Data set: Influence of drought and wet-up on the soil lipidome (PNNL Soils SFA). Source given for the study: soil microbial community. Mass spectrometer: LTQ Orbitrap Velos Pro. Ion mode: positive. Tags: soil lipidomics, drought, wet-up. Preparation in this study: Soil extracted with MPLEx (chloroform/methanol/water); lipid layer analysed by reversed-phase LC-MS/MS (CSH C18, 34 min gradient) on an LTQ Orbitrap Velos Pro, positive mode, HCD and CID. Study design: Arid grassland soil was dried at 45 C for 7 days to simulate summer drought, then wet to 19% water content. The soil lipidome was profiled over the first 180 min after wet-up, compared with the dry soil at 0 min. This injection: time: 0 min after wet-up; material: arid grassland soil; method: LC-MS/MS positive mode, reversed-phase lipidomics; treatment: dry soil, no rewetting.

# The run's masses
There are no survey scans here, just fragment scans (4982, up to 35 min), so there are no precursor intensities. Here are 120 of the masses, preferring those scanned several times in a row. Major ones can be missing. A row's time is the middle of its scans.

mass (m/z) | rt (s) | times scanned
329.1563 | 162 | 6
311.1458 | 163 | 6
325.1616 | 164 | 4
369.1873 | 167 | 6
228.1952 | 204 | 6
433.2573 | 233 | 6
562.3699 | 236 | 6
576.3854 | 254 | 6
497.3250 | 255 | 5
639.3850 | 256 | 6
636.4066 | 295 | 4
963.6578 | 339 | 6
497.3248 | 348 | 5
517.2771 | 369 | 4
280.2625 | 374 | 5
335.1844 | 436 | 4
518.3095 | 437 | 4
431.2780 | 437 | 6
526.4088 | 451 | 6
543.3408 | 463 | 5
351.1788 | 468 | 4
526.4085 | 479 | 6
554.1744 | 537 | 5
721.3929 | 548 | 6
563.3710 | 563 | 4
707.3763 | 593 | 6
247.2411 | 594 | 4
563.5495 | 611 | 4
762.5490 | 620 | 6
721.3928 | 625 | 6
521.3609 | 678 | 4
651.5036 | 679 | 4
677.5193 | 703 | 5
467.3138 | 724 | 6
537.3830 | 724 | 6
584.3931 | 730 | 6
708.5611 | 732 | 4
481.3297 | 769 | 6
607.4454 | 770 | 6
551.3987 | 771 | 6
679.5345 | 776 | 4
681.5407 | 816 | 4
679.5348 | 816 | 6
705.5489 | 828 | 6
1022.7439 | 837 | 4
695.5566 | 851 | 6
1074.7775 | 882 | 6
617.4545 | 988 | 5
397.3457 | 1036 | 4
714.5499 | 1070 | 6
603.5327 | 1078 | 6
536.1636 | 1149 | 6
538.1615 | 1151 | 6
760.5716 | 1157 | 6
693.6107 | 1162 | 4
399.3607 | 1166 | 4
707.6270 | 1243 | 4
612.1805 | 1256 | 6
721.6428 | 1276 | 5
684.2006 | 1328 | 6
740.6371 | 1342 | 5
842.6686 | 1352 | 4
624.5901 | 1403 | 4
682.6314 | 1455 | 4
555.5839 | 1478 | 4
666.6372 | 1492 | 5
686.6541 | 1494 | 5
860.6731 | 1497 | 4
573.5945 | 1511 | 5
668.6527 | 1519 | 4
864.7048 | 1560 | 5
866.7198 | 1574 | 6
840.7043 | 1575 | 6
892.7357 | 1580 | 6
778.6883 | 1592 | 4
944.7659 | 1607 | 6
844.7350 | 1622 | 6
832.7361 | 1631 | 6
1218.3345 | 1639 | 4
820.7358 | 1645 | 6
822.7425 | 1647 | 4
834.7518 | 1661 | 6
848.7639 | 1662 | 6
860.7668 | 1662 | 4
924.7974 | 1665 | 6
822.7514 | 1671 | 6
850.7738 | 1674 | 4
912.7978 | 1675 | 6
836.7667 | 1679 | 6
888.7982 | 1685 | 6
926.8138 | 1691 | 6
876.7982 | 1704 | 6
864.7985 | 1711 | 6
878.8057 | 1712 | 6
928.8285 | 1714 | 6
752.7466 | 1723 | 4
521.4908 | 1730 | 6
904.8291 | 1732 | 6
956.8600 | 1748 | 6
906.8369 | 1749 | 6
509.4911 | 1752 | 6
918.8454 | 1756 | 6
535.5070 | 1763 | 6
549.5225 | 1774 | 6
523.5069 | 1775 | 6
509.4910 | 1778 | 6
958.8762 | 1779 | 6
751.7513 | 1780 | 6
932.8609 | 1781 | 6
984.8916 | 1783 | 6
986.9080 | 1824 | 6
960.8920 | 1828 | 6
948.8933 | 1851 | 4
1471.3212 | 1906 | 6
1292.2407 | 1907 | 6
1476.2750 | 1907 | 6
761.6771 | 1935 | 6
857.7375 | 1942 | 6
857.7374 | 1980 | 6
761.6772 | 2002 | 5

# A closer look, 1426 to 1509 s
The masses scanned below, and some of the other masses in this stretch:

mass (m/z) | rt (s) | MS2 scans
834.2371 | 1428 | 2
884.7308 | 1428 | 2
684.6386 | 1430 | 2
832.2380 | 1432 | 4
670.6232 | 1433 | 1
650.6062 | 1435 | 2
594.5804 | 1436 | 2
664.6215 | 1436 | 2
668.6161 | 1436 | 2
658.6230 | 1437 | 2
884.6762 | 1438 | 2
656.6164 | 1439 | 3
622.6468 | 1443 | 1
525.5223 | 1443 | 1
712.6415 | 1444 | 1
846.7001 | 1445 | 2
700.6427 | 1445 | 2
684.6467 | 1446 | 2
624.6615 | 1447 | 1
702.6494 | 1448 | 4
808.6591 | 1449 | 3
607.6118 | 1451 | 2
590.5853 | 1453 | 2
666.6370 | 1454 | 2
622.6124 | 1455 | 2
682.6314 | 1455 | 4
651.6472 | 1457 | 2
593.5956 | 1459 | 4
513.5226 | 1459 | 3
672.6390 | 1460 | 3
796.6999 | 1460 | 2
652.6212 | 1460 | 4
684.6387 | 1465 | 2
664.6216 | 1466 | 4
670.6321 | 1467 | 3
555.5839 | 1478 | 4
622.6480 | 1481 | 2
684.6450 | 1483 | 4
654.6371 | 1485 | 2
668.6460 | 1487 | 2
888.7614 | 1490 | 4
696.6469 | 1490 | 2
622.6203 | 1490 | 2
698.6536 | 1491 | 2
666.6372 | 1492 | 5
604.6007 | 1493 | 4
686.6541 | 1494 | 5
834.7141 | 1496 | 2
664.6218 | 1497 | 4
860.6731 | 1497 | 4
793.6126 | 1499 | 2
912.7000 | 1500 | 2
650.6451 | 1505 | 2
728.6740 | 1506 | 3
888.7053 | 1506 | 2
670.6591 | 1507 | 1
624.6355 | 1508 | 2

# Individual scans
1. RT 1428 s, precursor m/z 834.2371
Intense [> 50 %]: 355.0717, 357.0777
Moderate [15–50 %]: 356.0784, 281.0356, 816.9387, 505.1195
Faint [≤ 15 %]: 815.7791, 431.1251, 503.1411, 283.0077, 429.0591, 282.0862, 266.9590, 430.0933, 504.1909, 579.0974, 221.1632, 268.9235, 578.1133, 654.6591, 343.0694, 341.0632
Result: Likely siloxane background ion. A better scan would help confirm this.

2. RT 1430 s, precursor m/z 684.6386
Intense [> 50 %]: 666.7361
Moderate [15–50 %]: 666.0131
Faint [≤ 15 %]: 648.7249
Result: Likely inorganic or metal-containing ion. A better scan would help confirm this.

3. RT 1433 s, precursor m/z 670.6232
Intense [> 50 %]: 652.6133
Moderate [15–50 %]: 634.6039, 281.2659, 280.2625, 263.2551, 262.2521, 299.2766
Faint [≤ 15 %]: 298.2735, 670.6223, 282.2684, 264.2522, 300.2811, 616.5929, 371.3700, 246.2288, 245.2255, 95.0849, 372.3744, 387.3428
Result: The ion is C41H82NO5+. What was isolated is the M+2 isotope of that ion.

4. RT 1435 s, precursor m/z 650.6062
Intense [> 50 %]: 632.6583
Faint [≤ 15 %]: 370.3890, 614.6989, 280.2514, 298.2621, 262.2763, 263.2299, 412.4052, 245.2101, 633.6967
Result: The ion is C41H80NO4+. A better scan would help confirm this. Some main peaks are unassigned, so the spectrum may be mixed.

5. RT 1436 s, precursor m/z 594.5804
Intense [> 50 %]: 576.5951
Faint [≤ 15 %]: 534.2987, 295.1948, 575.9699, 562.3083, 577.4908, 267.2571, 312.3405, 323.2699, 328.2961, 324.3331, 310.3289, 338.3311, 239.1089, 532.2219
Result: Tentative composition C38H76NO3+. A better scan would help confirm this.

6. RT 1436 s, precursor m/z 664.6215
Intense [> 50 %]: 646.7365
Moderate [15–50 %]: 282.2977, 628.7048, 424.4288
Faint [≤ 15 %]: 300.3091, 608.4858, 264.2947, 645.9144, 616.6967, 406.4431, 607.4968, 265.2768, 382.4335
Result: The ion is C42H82NO4+. A better scan would help confirm this. Some main peaks are unassigned, so the spectrum may be mixed.

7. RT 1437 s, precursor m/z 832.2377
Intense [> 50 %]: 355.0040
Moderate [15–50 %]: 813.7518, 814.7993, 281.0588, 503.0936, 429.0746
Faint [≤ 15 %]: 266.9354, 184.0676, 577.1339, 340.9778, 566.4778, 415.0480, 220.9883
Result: Likely siloxane background ion. A better scan would help confirm this.

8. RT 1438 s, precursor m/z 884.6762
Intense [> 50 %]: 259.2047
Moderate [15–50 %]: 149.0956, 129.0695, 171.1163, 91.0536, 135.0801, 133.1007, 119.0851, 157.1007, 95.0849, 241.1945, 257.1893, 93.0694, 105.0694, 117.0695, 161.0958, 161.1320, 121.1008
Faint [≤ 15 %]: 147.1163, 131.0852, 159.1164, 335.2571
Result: Likely formula C57H86O6 ([M+NH4]+, ion C57H90NO6+). Class: Glycerolipids.
Peaks:
- 91.0536 = C7H7+
- 93.0694 = C7H9+
- 95.0849 = C7H11+
- 105.0694 = C8H9+
- 117.0695 = C9H9+
- 119.0851 = C9H11+
- 121.1008 = C9H13+
- 129.0695 = C10H9+
- 131.0852 = C10H11+
- 133.1007 = C10H13+
- 135.0801 = C9H11O+
- 147.1163 = C11H15+
- 149.0956 = C10H13O+
- 157.1007 = C12H13+
- 159.1164 = C12H15+
- 161.0958 = C11H13O+
- 161.1320 = C12H17+
- 171.1163 = C13H15+
- 241.1945 = C18H25+
- 257.1893 = C18H25O+
- 259.2047 = C18H27O+
- 335.2571 = C21H35O3+

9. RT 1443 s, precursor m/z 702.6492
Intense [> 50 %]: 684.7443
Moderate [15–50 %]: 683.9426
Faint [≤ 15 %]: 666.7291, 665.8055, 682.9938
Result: The ion is C42H86NO6+. What was isolated is the M+2 isotope of that ion.

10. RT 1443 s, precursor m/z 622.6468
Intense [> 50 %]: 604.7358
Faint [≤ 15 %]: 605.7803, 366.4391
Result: Likely inorganic or metal-containing ion. A better scan would help confirm this.

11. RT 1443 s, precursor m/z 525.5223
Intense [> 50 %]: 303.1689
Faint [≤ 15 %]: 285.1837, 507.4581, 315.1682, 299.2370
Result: The ion is C34H69O3+. A better scan would help confirm this. Some main peaks are unassigned, so the spectrum may be mixed.

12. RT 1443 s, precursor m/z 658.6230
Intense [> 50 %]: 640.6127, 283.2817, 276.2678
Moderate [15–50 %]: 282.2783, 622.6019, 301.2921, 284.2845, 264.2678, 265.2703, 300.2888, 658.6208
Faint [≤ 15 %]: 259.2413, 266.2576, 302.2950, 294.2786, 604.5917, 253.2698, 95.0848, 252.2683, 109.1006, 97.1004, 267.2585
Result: Tentative composition C40H82NO5+. What was isolated is the M+2 isotope of that ion.

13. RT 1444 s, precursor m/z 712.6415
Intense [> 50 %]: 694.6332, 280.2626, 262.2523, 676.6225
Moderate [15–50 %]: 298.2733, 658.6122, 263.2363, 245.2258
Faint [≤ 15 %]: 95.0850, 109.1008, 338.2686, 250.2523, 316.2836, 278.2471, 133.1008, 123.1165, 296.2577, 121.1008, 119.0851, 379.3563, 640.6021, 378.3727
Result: A weak lead: Cer 43:1;O5, C43H85NO6, [M+H]+.
Peaks:
- 95.0850 = C7H11+
- 109.1008 = C8H13+
- 119.0851 = C9H11+
- 121.1008 = C9H13+
- 123.1165 = C9H15+
- 133.1008 = C10H13+
- 245.2258 = C18H29+
- 250.2523 = C17H32N+
- 262.2523 = C18H32N+
- 263.2363 = C18H31O+
- 278.2471 = C18H32NO+
- 280.2626 = C18H34NO+
- 296.2577 = C18H34NO2+
- 298.2733 = C18H36NO2+
- 316.2836 = C18H38NO3+
- 338.2686 = C20H36NO3+
- 378.3727 = C25H48NO+
- 379.3563 = C25H47O2+
- 640.6021 = C43H78NO2+
- 658.6122 = C43H80NO3+
- 676.6225 = C43H82NO4+
- 694.6332 = C43H84NO5+

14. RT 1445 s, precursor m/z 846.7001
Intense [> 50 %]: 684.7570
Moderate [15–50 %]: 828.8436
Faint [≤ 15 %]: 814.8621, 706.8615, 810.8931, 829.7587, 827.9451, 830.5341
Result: Tentative composition C48H96NO10+. A better scan would help confirm this. Some main peaks are unassigned, so the spectrum may be mixed.

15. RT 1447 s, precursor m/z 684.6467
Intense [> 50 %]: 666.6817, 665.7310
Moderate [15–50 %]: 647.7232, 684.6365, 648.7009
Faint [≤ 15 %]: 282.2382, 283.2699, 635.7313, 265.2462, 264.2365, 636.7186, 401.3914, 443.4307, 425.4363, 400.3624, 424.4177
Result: Tentative composition C42H86NO5+. Some main peaks are unassigned, so the spectrum may be mixed.

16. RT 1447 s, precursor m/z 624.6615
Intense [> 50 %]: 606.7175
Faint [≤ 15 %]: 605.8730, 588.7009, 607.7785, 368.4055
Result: Likely inorganic or metal-containing ion.

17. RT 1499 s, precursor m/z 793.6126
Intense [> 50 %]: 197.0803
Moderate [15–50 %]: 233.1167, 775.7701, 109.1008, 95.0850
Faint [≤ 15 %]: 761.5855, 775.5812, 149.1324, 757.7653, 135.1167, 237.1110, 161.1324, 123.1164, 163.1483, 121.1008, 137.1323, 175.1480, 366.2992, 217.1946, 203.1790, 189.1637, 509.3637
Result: Neutral losses: CH4O to 761.5855. By mass alone: 163.1483 C12H19+, 161.1324 C12H17+, 149.1324 C11H17+, 137.1323 C10H17+, 135.1167 C10H15+, 123.1164 C9H15+, 121.1008 C9H13+, 109.1008 C8H13+, 95.0850 C7H11+. Formula: undetermined. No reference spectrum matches.

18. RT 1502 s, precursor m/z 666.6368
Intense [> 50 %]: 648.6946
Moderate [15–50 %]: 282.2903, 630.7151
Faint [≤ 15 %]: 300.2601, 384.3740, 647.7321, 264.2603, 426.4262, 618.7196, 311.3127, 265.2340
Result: Tentative composition C42H84NO4+. Some main peaks are unassigned, so the spectrum may be mixed.

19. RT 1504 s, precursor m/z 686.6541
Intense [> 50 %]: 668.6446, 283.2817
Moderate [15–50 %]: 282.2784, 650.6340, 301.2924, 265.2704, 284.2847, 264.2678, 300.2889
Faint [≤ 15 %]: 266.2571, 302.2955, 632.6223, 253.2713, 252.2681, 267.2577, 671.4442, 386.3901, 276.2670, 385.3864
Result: Tentative composition C42H86NO5+. What was isolated is the M+2 isotope of that ion.

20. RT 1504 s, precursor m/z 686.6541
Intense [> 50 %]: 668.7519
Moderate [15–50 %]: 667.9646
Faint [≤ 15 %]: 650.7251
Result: Likely inorganic or metal-containing ion. A better scan would help confirm this.

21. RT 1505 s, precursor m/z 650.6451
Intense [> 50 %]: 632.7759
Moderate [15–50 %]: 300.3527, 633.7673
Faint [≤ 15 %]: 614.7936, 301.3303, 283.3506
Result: The ion is C42H84NO3+. A better scan would help confirm this. Some main peaks are unassigned, so the spectrum may be mixed.

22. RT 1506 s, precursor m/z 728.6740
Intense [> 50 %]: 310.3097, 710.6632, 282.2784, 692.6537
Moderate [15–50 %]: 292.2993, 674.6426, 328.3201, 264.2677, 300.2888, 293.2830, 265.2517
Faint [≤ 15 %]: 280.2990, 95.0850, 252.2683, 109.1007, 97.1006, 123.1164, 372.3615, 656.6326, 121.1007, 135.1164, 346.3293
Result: A weak lead: Cer 44:0;O5, C44H89NO6, [M+H]+.
Peaks:
- 95.0850 = C7H11+
- 97.1006 = C7H13+
- 109.1007 = C8H13+
- 121.1007 = C9H13+
- 123.1164 = C9H15+
- 135.1164 = C10H15+
- 252.2683 = C17H34N+
- 264.2677 = C18H34N+
- 265.2517 = C18H33O+
- 280.2990 = C19H38N+
- 282.2784 = C18H36NO+
- 292.2993 = C20H38N+
- 293.2830 = C20H37O+
- 300.2888 = C18H38NO2+
- 310.3097 = C20H40NO+
- 328.3201 = C20H42NO2+
- 346.3293 = C20H44NO3+
- 372.3615 = C26H46N+
- 656.6326 = C44H82NO2+
- 674.6426 = C44H84NO3+
- 692.6537 = C44H86NO4+
- 710.6632 = C44H88NO5+

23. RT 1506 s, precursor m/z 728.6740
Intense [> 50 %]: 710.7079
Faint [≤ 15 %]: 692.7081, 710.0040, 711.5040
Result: Tentative composition C44H90NO6+. A better scan would help confirm this. Some main peaks are unassigned, so the spectrum may be mixed.

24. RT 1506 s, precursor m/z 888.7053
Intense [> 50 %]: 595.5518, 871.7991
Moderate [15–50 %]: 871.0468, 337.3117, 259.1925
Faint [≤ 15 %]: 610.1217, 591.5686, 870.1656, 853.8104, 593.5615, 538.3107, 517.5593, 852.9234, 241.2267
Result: Tentative composition C57H94NO6+.

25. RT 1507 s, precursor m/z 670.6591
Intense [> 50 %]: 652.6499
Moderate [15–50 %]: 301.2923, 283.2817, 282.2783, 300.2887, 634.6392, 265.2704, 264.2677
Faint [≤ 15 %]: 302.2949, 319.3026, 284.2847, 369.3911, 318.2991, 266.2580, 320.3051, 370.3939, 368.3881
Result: The ion is C42H86NO4+. What was isolated is the M+2 isotope of that ion.

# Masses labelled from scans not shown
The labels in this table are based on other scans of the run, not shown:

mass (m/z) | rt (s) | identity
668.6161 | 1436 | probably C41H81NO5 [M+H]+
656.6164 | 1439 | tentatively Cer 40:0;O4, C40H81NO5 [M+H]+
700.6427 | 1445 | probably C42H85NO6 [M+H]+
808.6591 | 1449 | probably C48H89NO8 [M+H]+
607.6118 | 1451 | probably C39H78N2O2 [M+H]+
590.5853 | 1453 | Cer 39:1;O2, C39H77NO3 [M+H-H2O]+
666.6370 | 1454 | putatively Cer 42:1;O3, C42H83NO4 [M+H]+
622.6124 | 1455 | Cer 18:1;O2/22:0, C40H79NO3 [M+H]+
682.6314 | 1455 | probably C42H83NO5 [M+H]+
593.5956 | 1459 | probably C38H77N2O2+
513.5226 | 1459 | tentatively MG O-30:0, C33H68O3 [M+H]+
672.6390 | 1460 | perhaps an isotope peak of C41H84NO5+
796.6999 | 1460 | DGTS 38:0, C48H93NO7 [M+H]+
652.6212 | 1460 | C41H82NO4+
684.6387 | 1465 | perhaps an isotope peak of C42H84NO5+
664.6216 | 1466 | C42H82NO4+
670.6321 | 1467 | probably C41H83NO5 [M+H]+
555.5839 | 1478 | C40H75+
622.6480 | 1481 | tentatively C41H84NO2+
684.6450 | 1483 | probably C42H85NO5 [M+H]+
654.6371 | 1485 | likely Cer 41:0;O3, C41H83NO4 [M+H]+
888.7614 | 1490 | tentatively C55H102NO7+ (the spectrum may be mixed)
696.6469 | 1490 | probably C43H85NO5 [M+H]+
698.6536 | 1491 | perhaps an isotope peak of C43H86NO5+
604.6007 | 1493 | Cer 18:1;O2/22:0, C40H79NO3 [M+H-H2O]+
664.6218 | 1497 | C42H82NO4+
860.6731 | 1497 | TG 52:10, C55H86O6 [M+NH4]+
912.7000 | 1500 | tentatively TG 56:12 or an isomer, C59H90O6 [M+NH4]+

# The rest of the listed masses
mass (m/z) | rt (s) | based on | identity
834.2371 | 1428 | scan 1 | probably a siloxane background ion
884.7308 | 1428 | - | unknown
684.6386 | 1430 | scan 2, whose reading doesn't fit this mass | unknown
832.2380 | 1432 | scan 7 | probably a siloxane background ion
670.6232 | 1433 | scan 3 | perhaps an isotope peak of C41H82NO5+
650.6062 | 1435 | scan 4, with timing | probably [M+H-H2O]+ of the molecule that gives 668.6161 (C41H81NO5)
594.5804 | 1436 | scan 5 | tentatively C38H76NO3+
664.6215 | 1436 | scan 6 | probably C42H82NO4+ (the spectrum may be mixed)
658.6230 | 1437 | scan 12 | perhaps an isotope peak of C40H82NO5+
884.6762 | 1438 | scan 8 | probably C57H86O6 [M+NH4]+
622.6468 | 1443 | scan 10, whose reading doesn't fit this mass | unknown
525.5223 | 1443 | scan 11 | probably C34H69O3+ (the spectrum may be mixed)
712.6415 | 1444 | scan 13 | tentatively Cer 43:1;O5, C43H85NO6 [M+H]+
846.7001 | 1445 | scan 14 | tentatively C48H96NO10+ (the spectrum may be mixed)
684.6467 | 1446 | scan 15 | tentatively C42H86NO5+ (the spectrum may be mixed)
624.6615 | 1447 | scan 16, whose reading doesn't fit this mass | unknown
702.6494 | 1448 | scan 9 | perhaps an isotope peak of C42H86NO6+
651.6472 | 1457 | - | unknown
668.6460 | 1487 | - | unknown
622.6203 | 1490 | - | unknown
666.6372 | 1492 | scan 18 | tentatively C42H84NO4+ (the spectrum may be mixed)
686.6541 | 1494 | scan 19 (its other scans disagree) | perhaps an isotope peak of C42H86NO5+
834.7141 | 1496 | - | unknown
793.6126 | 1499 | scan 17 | unknown
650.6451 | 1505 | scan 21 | probably C42H84NO3+ (the spectrum may be mixed)
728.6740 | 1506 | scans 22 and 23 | tentatively Cer 44:0;O5, C44H89NO6 [M+H]+
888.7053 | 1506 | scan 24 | tentatively C57H94NO6+
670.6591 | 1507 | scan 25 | perhaps an isotope peak of C42H86NO4+
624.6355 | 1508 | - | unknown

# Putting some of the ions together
- At 1436 s, 2 masses probably come from one molecule, C41H81NO5: 668.6161 [M+H]+ and 650.6062 [M+H-H2O]+.